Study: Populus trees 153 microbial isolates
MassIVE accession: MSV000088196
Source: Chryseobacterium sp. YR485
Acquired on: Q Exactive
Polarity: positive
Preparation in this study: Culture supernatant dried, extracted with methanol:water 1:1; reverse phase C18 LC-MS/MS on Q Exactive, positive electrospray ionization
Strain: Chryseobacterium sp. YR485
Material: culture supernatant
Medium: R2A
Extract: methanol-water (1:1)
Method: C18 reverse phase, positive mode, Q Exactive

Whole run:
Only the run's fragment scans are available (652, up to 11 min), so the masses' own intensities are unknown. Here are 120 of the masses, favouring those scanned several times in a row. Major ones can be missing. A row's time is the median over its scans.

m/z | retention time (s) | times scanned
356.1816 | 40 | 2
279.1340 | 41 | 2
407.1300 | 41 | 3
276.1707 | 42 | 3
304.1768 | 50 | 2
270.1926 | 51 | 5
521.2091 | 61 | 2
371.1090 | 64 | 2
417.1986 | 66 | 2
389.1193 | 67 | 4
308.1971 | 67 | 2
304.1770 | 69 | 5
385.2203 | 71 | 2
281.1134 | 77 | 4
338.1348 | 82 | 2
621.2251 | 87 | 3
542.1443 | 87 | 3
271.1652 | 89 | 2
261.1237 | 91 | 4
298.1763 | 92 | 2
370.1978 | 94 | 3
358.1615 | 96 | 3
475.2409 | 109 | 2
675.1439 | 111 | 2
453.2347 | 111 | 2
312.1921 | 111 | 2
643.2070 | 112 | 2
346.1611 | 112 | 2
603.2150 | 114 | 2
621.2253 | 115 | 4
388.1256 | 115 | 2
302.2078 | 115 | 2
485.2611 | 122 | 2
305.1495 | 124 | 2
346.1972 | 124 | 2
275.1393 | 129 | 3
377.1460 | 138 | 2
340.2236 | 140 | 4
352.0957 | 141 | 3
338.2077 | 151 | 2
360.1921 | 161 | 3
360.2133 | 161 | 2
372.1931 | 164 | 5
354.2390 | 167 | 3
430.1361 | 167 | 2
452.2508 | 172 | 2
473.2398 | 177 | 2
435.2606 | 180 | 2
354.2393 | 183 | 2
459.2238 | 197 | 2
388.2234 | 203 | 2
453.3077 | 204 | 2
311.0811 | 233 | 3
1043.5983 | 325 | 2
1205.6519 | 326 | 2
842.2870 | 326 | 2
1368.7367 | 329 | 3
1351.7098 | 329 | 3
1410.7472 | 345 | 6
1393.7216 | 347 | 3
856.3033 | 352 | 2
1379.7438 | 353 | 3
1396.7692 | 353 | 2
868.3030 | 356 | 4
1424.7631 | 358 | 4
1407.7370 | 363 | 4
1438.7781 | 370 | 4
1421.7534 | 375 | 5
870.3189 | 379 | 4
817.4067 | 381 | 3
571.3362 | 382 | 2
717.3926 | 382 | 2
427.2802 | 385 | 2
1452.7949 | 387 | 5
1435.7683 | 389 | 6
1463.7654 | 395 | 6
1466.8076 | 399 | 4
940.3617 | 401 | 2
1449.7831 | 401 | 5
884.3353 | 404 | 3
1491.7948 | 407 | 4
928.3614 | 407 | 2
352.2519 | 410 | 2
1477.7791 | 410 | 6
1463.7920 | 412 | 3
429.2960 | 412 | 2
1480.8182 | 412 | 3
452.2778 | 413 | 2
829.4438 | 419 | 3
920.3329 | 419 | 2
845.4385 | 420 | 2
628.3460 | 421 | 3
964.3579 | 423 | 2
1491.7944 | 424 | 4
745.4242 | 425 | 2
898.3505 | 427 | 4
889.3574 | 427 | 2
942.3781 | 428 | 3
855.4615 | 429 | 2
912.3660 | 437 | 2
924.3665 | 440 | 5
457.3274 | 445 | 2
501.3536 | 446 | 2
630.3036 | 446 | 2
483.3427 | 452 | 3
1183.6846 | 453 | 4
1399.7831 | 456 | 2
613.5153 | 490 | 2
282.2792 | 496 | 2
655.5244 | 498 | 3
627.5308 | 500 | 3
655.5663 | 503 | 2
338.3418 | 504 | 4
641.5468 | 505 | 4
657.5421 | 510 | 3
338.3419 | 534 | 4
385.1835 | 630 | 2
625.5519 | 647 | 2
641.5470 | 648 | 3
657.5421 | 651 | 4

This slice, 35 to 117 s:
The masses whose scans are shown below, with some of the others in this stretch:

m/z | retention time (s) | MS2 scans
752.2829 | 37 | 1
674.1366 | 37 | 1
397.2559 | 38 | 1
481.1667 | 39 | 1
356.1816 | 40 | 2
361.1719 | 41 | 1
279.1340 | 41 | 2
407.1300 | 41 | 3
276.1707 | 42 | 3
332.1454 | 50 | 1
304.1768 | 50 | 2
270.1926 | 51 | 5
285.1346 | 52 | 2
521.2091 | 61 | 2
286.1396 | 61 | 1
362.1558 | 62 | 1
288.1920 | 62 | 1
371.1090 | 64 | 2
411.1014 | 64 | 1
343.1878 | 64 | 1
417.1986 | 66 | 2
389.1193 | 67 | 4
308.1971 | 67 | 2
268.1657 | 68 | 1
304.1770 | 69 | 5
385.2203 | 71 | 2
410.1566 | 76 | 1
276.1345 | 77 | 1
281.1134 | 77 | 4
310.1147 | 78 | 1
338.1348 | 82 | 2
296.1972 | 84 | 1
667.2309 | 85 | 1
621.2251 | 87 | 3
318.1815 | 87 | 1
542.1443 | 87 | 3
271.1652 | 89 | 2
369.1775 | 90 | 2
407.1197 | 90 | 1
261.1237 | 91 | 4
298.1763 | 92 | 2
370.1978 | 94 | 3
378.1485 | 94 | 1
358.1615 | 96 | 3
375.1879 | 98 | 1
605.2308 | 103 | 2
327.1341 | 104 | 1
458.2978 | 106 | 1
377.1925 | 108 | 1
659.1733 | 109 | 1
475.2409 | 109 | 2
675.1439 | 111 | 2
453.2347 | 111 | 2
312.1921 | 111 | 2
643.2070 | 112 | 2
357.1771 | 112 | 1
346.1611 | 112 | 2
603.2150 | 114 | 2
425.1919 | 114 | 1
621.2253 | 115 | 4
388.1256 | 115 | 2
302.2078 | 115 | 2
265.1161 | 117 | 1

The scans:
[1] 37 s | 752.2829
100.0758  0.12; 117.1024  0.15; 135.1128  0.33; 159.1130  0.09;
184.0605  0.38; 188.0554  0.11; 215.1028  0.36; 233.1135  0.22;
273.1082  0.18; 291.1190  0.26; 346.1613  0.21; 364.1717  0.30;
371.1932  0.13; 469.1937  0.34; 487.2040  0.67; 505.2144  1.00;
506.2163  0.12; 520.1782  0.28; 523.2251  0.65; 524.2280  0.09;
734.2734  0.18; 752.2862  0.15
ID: Losses from the precursor: H2O to 734.2734. Formula candidates: C29H46N5O18+, score 0.87. Top candidate: [M+H]+ of C29H45N5O18. If C29H46N5O18+: peaks explained: 734.2734 C29H44N5O17+, 520.1782 C20H30N3O13+, 371.1932 C16H27N4O6+, 364.1717 C14H26N3O8+, 346.1613 C14H24N3O7+, 291.1190 C11H19N2O7+, 273.1082 C11H17N2O6+, 233.1135 C9H17N2O5+, 215.1028 C9H15N2O4+, 188.0554 C7H10NO5+, 184.0605 C8H10NO4+, 159.1130 C7H15N2O2+, 135.1128 C5H15N2O2+, 117.1024 C5H13N2O+, 100.0758 C5H10NO+. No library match.

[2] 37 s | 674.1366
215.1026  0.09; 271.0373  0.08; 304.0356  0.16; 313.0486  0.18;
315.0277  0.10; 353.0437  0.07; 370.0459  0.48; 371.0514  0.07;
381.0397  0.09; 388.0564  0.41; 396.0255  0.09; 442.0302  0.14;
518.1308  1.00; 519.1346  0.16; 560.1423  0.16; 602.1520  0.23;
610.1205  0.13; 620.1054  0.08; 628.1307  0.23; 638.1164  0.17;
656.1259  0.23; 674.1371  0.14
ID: Losses from the precursor: H2O to 656.1259, 2 H2O to 638.1164, CH2O2 to 628.1307, CH2O2 + H2O to 610.1205. No confident formula. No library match.

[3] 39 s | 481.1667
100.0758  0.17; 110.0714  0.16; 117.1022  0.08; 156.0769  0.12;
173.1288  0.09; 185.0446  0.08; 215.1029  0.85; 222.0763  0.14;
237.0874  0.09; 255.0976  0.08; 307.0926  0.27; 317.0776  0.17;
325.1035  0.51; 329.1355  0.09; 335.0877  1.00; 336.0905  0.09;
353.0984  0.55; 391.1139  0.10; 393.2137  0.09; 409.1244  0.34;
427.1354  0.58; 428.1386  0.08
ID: Tentative composition C21H30NaO11+. Another ion of the same compound would help confirm this.

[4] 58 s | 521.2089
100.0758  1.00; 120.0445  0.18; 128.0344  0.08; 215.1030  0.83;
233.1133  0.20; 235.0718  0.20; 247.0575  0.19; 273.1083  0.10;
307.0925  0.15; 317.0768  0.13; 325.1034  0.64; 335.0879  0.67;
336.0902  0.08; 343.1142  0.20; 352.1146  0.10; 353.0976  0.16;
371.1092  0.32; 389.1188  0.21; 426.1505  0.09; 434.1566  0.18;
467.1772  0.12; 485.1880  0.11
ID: Losses from the precursor: 2 H2O to 485.1880, 3 H2O to 467.1772. By mass alone: 128.0344 C5H6NO3+, 100.0758 C5H10NO+. No confident formula. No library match.

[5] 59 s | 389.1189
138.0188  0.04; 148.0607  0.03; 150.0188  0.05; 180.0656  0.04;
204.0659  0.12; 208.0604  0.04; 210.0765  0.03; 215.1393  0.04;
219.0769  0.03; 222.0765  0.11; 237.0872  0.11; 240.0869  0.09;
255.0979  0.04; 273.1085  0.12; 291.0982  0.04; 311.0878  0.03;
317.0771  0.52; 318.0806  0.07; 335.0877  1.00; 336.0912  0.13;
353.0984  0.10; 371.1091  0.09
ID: Likely formula C15H20N2O10 ([M+H]+, ion C15H21N2O10+).
Peak formulas, by exact mass:
- 150.0188 C7H4NO3+
- 180.0656 C9H10NO3+
- 204.0659 C11H10NO3+
- 222.0765 C11H12NO4+
- 237.0872 C11H13N2O4+
- 240.0869 C11H14NO5+
- 273.1085 C11H17N2O6+
- 317.0771 C15H13N2O6+
- 335.0877 C15H15N2O7+ (loss of 3 H2O)
- 353.0984 C15H17N2O8+ (loss of 2 H2O)
- 371.1091 C15H19N2O9+ (loss of H2O)

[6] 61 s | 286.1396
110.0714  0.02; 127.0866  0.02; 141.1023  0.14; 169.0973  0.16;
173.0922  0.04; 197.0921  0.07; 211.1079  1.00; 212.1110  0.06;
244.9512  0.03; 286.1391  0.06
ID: Likely formula C12H19N3O5 ([M+H]+, ion C12H20N3O5+).
Peak formulas, by exact mass:
- 141.1023 C7H13N2O+
- 169.0973 C8H13N2O2+
- 173.0922 C7H13N2O3+
- 197.0921 C9H13N2O3+ (loss of C3H7NO2)
- 211.1079 C10H15N2O3+ (loss of C2H5NO2)
- 286.1391 C12H20N3O5+ precursor

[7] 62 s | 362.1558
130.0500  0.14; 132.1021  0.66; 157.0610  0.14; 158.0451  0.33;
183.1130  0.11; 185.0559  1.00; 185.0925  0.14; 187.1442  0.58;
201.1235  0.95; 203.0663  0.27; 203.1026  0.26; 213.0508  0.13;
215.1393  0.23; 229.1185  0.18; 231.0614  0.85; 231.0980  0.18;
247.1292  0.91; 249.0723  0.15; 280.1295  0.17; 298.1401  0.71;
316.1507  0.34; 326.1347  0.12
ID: Likely formula C14H23N3O8 ([M+H]+, ion C14H24N3O8+).
Possible structures for C14H23N3O8 [M+H]+ (probability):
- Asp-Asp-Ile, CCC(C)C(NC(=O)C(CC(=O)O)NC(=O)C(N)CC(=O)O)C(=O)O, p=0.12
- Asp-Asp-Leu, CC(C)CC(NC(=O)C(CC(=O)O)NC(=O)C(N)CC(=O)O)C(=O)O, p=0.07
- something else, p=0.81
Peak formulas, by exact mass:
- 130.0500 C5H8NO3+
- 132.1021 C6H14NO2+
- 157.0610 C6H9N2O3+
- 158.0451 C6H8NO4+
- 183.1130 C9H15N2O2+
- 185.0559 C7H9N2O4+
- 185.0925 C8H13N2O3+
- 187.1442 C9H19N2O2+
- 201.1235 C9H17N2O3+
- 203.0663 C7H11N2O5+
- 203.1026 C8H15N2O4+
- 213.0508 C8H9N2O5+
- 215.1393 C10H19N2O3+
- 229.1185 C10H17N2O4+
- 231.0614 C8H11N2O6+
- 231.0980 C9H15N2O5+
- 247.1292 C10H19N2O5+
- 249.0723 C8H13N2O7+
- 280.1295 C13H18N3O4+
- 298.1401 C13H20N3O5+ (loss of CH2O2 + H2O)
- 316.1507 C13H22N3O6+ (loss of CH2O2)
- 326.1347 C14H20N3O6+ (loss of 2 H2O)

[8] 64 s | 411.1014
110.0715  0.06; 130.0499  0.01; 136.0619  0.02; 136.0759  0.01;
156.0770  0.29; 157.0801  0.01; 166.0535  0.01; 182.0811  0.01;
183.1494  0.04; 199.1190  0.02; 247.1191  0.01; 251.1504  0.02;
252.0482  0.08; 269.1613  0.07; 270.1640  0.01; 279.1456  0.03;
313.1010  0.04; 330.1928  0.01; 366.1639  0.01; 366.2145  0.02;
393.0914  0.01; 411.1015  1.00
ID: Comes out with scan 5, and the two masses fit one molecule, C15H20N2O10, as [M+H]+ there and [M+Na]+ here. That would make the ion C15H20N2NaO10+.

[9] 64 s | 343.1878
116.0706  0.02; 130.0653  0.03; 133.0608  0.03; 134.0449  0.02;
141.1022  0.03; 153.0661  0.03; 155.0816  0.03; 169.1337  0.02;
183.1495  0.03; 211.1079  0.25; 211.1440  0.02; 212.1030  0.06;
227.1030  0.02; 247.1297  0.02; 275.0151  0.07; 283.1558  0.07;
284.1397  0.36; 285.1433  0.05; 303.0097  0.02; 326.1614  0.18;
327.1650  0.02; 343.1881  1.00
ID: Likely formula C17H22N6O2 ([M+H]+, ion C17H23N6O2+).
Peak formulas, by exact mass:
- 116.0706 C5H10NO2+
- 130.0653 C9H8N+
- 141.1022 C7H13N2O+
- 153.0661 C7H9N2O2+
- 155.0816 C7H11N2O2+
- 169.1337 C9H17N2O+
- 183.1495 C10H19N2O+
- 211.1440 C11H19N2O2+
- 247.1297 C11H15N6O+ (loss of C6H8O)
- 283.1558 C16H19N4O+ (loss of CH4N2O)
- 284.1397 C16H18N3O2+ (loss of CH5N3)
- 326.1614 C17H20N5O2+ (loss of NH3)
- 343.1881 C17H23N6O2+ precursor

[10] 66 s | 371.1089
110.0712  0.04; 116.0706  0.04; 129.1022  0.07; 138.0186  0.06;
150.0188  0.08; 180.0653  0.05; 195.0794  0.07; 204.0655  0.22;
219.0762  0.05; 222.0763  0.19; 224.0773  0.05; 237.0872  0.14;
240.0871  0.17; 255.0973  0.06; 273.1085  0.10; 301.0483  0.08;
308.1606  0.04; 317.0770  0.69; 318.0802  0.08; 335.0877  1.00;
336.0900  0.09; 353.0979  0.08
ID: Appears at about the same time as scan 5, and together they fit one molecule, C15H20N2O10, as [M+H]+ there and [M+H-H2O]+ here. So this ion is probably C15H19N2O9+.
Peak formulas, by exact mass:
- 116.0706 C5H10NO2+
- 129.1022 C6H13N2O+
- 138.0186 C6H4NO3+
- 150.0188 C7H4NO3+
- 180.0653 C9H10NO3+
- 204.0655 C11H10NO3+
- 219.0762 C11H11N2O3+
- 222.0763 C11H12NO4+
- 224.0773 C7H14NO7+
- 237.0872 C11H13N2O4+
- 240.0871 C11H14NO5+
- 255.0973 C11H15N2O5+
- 273.1085 C11H17N2O6+ (loss of C4H2O3)
- 317.0770 C15H13N2O6+ (loss of 3 H2O)
- 335.0877 C15H15N2O7+ (loss of 2 H2O)
- 353.0979 C15H17N2O8+ (loss of H2O)

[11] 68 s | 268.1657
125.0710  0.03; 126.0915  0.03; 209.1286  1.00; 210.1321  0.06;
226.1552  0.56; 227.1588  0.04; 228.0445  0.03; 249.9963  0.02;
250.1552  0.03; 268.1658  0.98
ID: Likely formula C13H21N3O3 ([M+H]+, ion C13H22N3O3+). Likely class: Carboxylic acids and derivatives.
Possible structures for C13H21N3O3 [M+H]+ (probability):
- CC(=O)NCCCCC1NC(=O)C2CCCN2C1=O (in silico), p=0.21
- something else, p=0.79
Peak formulas, by exact mass:
- 209.1286 C11H17N2O2+ (loss of C2H5NO)
- 226.1552 C11H20N3O2+ (loss of C2H2O)
- 268.1658 C13H22N3O3+ precursor

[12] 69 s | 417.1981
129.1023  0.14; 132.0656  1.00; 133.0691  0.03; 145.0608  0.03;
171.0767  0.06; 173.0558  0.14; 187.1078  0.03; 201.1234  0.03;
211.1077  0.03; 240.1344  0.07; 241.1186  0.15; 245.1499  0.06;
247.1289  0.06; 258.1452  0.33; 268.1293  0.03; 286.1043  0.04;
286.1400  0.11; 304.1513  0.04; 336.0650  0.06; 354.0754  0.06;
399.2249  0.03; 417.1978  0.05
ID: Likely formula C17H28N4O8 ([M+H]+, ion C17H29N4O8+).
Possible structures for C17H28N4O8 [M+H]+ (probability):
- CCC(C)C(NC(=O)C(CC(=O)O)NC(=O)CN)C(=O)N1CC(O)CC1C(=O)O (in silico), p=0.15
- something else, p=0.85
Peak formulas, by exact mass:
- 129.1023 C6H13N2O+
- 132.0656 C5H10NO3+
- 171.0767 C7H11N2O3+
- 173.0558 C6H9N2O4+
- 240.1344 C11H18N3O3+
- 241.1186 C11H17N2O4+
- 245.1499 C11H21N2O4+
- 247.1289 C10H19N2O5+
- 258.1452 C11H20N3O4+
- 286.1400 C12H20N3O5+
- 304.1513 C12H22N3O6+
- 417.1978 C17H29N4O8+ precursor

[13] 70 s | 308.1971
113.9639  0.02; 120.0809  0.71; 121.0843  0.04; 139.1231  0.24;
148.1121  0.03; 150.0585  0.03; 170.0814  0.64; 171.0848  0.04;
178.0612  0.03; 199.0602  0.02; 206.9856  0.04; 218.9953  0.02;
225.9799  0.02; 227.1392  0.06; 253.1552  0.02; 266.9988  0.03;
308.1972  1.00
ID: Composition C16H26N3O3+; not identified further.
Peak formulas, by exact mass:
- 120.0809 C8H10N+
- 139.1231 C8H15N2+
- 170.0814 C8H12NO3+
- 227.1392 C11H19N2O3+ (loss of C5H7N)
- 308.1972 C16H26N3O3+ precursor

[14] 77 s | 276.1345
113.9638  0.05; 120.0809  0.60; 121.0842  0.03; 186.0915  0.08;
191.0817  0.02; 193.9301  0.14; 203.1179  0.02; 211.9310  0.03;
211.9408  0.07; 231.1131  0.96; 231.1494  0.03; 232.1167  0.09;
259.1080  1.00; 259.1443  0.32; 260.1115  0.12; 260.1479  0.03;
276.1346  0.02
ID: Composition C14H18N3O3+; not identified further. Likely class: Carboxylic acids and derivatives.
Peak formulas, by exact mass:
- 120.0809 C8H10N+
- 186.0915 C12H12NO+ (loss of C2H6N2O2)
- 231.1131 C13H15N2O2+ (loss of CH3NO)
- 259.1080 C14H15N2O3+ (loss of NH3)
- 276.1346 C14H18N3O3+ precursor

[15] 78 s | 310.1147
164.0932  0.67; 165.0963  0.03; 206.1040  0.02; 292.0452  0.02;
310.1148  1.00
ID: Likely formula C12H15N5O5 ([M+H]+, ion C12H16N5O5+).
Possible structures for C12H15N5O5 [M+H]+ (probability):
- CN(C)c1ncnc2c1ncn2C1OC(C(=O)O)C(O)C1O, p=0.36
- something else, p=0.64
Peak formulas, by exact mass:
- 164.0932 C7H10N5+
- 310.1148 C12H16N5O5+ precursor

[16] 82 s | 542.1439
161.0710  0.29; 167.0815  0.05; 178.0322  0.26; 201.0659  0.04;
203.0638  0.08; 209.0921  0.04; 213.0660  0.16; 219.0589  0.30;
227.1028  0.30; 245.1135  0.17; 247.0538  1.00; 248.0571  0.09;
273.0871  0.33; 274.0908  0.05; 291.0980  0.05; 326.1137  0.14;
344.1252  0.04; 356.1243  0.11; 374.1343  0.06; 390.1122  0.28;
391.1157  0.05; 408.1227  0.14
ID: Formula candidates: C22H28N3O11S+, score 0.11. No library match.

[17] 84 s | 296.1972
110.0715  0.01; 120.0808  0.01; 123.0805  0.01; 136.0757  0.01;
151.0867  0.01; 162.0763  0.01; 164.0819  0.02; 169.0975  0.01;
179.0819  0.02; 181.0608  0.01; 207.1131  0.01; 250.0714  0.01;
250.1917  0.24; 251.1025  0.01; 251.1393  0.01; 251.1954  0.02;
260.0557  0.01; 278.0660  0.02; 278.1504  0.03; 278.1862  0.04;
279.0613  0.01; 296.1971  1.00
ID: Likely formula C15H25N3O3 ([M+H]+, ion C15H26N3O3+).
Peak formulas, by exact mass:
- 110.0715 C5H8N3+
- 120.0808 C8H10N+
- 123.0805 C8H11O+
- 164.0819 C8H10N3O+
- 179.0819 C9H11N2O2+
- 181.0608 C8H9N2O3+
- 250.1917 C14H24N3O+ (loss of CH2O2)
- 278.1862 C15H24N3O2+ (loss of H2O)
- 296.1971 C15H26N3O3+ precursor

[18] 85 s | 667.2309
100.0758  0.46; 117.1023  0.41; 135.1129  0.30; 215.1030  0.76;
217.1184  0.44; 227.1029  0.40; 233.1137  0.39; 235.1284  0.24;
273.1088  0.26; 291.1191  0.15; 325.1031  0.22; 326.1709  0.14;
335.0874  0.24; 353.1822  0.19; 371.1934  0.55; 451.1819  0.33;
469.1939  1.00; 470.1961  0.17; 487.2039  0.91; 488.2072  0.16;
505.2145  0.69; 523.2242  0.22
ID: By mass alone: 135.1129 C5H15N2O2+, 117.1023 C5H13N2O+, 100.0758 C5H10NO+. Formula candidates: C25H39N4O17+, score 0.41. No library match.

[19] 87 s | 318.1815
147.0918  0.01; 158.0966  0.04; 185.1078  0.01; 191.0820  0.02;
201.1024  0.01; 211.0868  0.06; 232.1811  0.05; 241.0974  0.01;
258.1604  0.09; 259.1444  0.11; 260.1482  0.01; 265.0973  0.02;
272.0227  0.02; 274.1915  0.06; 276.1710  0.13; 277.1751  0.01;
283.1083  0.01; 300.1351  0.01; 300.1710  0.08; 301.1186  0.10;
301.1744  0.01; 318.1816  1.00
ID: Tentative composition C17H24N3O3+.
Peak formulas, by exact mass:
- 147.0918 C9H11N2+
- 158.0966 C11H12N+
- 185.1078 C12H13N2+
- 191.0820 C10H11N2O2+
- 201.1024 C12H13N2O+
- 232.1811 C14H22N3+ (loss of C3H2O3)
- 241.0974 C14H13N2O2+
- 258.1604 C15H20N3O+ (loss of C2H4O2)
- 259.1444 C15H19N2O2+ (loss of C2H5NO)
- 274.1915 C16H24N3O+ (loss of CO2)
- 276.1710 C15H22N3O2+ (loss of C2H2O)
- 300.1710 C17H22N3O2+ (loss of H2O)
- 318.1816 C17H24N3O3+ precursor

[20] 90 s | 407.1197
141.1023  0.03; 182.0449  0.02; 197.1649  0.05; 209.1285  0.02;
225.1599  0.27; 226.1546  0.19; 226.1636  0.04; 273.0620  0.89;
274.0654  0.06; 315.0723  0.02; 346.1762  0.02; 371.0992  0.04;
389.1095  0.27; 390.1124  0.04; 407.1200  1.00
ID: Likely formula C17H18N4O8 ([M+H]+, ion C17H19N4O8+). Likely class: Pteridines and derivatives.
Peak formulas, by exact mass:
- 273.0620 C12H9N4O4+
- 371.0992 C17H15N4O6+ (loss of 2 H2O)
- 389.1095 C17H17N4O7+ (loss of H2O)
- 407.1200 C17H19N4O8+ precursor

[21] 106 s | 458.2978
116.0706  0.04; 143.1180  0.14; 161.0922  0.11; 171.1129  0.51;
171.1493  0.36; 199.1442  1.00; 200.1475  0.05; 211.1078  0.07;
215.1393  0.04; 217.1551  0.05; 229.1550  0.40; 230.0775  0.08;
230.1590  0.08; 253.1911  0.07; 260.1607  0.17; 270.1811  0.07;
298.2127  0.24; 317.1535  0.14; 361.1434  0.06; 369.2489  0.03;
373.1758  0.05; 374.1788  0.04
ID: Tentative composition C21H40N5O6+.
Peak formulas, by exact mass:
- 143.1180 C7H15N2O+
- 161.0922 C6H13N2O3+
- 171.1129 C8H15N2O2+
- 171.1493 C9H19N2O+
- 199.1442 C10H19N2O2+
- 211.1078 C10H15N2O3+
- 217.1551 C10H21N2O3+
- 229.1550 C11H21N2O3+
- 230.0775 C8H12N3O5+
- 253.1911 C14H25N2O2+
- 260.1607 C11H22N3O4+
- 270.1811 C13H24N3O3+
- 298.2127 C15H28N3O3+

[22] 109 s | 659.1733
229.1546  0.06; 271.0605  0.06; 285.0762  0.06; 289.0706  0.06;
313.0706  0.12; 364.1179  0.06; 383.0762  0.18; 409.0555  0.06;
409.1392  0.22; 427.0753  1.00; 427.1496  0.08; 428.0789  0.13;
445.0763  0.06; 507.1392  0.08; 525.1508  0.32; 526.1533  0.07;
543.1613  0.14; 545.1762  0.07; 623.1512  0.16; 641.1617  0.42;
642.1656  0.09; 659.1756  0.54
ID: Losses from the precursor: H2O to 641.1617, 2 H2O to 623.1512. Formula candidates: C27H32FN2O16+, score 0.70; C30H31N2O15+, score 0.26. Top candidate: [M+H]+ of C27H31FN2O16. If C27H32FN2O16+: assigned product ions: 641.1617 C27H30FN2O15+, 623.1512 C27H28FN2O14+, 507.1392 C26H23N2O9+, 427.1496 C22H23N2O7+, 409.1392 C22H21N2O6+, 409.0555 C18H14FO10+, 313.0706 C17H13O6+, 289.0706 C15H13O6+, 229.1546 C11H21N2O3+. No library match.

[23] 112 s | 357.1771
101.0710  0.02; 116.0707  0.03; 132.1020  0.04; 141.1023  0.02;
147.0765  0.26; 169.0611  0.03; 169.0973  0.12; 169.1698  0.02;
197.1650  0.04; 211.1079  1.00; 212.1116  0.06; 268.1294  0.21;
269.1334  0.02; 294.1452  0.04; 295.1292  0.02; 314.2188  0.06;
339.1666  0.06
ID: Likely formula C15H24N4O6 ([M+H]+, ion C15H25N4O6+).
Peak formulas, by exact mass:
- 132.1020 C6H14NO2+
- 147.0765 C5H11N2O3+
- 169.0973 C8H13N2O2+
- 197.1650 C11H21N2O+
- 211.1079 C10H15N2O3+
- 268.1294 C12H18N3O4+ (loss of C3H7NO2)
- 294.1452 C14H20N3O4+ (loss of CH5NO2)
- 339.1666 C15H23N4O5+ (loss of H2O)

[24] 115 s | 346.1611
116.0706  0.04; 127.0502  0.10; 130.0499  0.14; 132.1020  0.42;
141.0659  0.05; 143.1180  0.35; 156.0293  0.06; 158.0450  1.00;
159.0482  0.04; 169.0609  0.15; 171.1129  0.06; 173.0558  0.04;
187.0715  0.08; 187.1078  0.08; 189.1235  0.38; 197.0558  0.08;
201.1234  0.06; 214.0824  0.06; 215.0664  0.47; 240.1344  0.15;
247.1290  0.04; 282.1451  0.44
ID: Likely formula C14H23N3O7 ([M+H]+, ion C14H24N3O7+). Likely class: Polypeptides.
Peak formulas, by exact mass:
- 116.0706 C5H10NO2+
- 127.0502 C5H7N2O2+
- 130.0499 C5H8NO3+
- 132.1020 C6H14NO2+
- 141.0659 C6H9N2O2+
- 143.1180 C7H15N2O+
- 156.0293 C6H6NO4+
- 158.0450 C6H8NO4+
- 169.0609 C7H9N2O3+
- 171.1129 C8H15N2O2+
- 173.0558 C6H9N2O4+
- 187.0715 C7H11N2O4+
- 187.1078 C8H15N2O3+
- 189.1235 C8H17N2O3+
- 197.0558 C8H9N2O4+
- 201.1234 C9H17N2O3+
- 214.0824 C8H12N3O4+
- 215.0664 C8H11N2O5+
- 240.1344 C11H18N3O3+
- 282.1451 C13H20N3O4+ (loss of CH2O2 + H2O)

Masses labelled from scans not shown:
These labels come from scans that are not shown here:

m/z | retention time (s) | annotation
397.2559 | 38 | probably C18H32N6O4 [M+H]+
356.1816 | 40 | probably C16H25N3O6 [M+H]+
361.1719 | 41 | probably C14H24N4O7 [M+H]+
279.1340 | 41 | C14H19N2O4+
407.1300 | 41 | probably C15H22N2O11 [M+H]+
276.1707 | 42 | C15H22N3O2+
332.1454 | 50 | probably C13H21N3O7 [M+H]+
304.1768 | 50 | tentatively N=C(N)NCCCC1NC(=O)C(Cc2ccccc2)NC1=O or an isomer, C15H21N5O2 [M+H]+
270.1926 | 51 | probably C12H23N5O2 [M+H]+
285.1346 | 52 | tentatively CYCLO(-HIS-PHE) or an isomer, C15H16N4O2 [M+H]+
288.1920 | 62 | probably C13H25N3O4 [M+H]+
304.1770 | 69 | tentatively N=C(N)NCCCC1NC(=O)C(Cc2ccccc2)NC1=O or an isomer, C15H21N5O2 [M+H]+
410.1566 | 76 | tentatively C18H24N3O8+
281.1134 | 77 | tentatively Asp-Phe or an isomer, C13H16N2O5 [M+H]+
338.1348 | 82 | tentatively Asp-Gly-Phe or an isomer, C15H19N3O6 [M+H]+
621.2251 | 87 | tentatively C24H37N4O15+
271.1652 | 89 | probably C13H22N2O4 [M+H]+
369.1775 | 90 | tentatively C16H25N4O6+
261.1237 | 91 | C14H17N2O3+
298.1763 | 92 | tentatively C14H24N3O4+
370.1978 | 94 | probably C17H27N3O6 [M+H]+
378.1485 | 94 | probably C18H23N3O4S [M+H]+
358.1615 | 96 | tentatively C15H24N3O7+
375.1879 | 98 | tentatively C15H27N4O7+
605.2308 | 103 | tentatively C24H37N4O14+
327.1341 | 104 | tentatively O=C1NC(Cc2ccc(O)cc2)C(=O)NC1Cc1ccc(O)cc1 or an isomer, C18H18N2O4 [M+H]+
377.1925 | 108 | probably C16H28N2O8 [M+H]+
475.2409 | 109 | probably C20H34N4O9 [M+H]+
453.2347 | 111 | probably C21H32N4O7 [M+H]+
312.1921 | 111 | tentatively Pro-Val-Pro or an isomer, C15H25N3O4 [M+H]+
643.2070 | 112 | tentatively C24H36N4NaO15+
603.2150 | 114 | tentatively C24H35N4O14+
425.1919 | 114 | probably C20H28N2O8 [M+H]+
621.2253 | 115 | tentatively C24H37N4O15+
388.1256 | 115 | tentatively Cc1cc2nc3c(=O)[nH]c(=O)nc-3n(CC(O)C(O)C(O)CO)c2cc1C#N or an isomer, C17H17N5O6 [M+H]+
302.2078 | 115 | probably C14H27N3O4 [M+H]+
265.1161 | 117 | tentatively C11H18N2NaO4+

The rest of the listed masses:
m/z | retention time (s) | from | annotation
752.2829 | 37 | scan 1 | no label
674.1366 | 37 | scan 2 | no label
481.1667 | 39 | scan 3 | tentatively C21H30NaO11+
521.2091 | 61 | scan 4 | no label
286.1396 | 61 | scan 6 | probably C12H19N3O5 [M+H]+
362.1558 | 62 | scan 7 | probably C14H23N3O8 [M+H]+
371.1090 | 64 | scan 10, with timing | probably [M+H-H2O]+ of the molecule that gives 389.1193 (C15H20N2O10)
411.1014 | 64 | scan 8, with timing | probably [M+Na]+ of the molecule that gives 389.1193 (C15H20N2O10)
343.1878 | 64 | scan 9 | probably C17H22N6O2 [M+H]+
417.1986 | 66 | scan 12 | probably C17H28N4O8 [M+H]+
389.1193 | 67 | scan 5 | probably C15H20N2O10 [M+H]+
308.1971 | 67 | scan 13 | C16H26N3O3+
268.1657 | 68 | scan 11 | probably C13H21N3O3 [M+H]+
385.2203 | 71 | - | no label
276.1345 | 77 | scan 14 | C14H18N3O3+
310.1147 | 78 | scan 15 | probably C12H15N5O5 [M+H]+
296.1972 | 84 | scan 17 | probably C15H25N3O3 [M+H]+
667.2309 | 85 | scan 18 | no label
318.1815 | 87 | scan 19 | tentatively C17H24N3O3+
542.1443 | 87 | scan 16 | no label
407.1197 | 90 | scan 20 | probably C17H18N4O8 [M+H]+
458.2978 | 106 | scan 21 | tentatively C21H40N5O6+
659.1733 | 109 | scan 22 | no label
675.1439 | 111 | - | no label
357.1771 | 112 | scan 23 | probably C15H24N4O6 [M+H]+
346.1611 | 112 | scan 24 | probably C14H23N3O7 [M+H]+

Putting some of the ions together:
- At 67 s, 3 masses probably come from one molecule, C15H20N2O10: 389.1193 [M+H]+, 411.1014 [M+Na]+ and 371.1090 [M+H-H2O]+.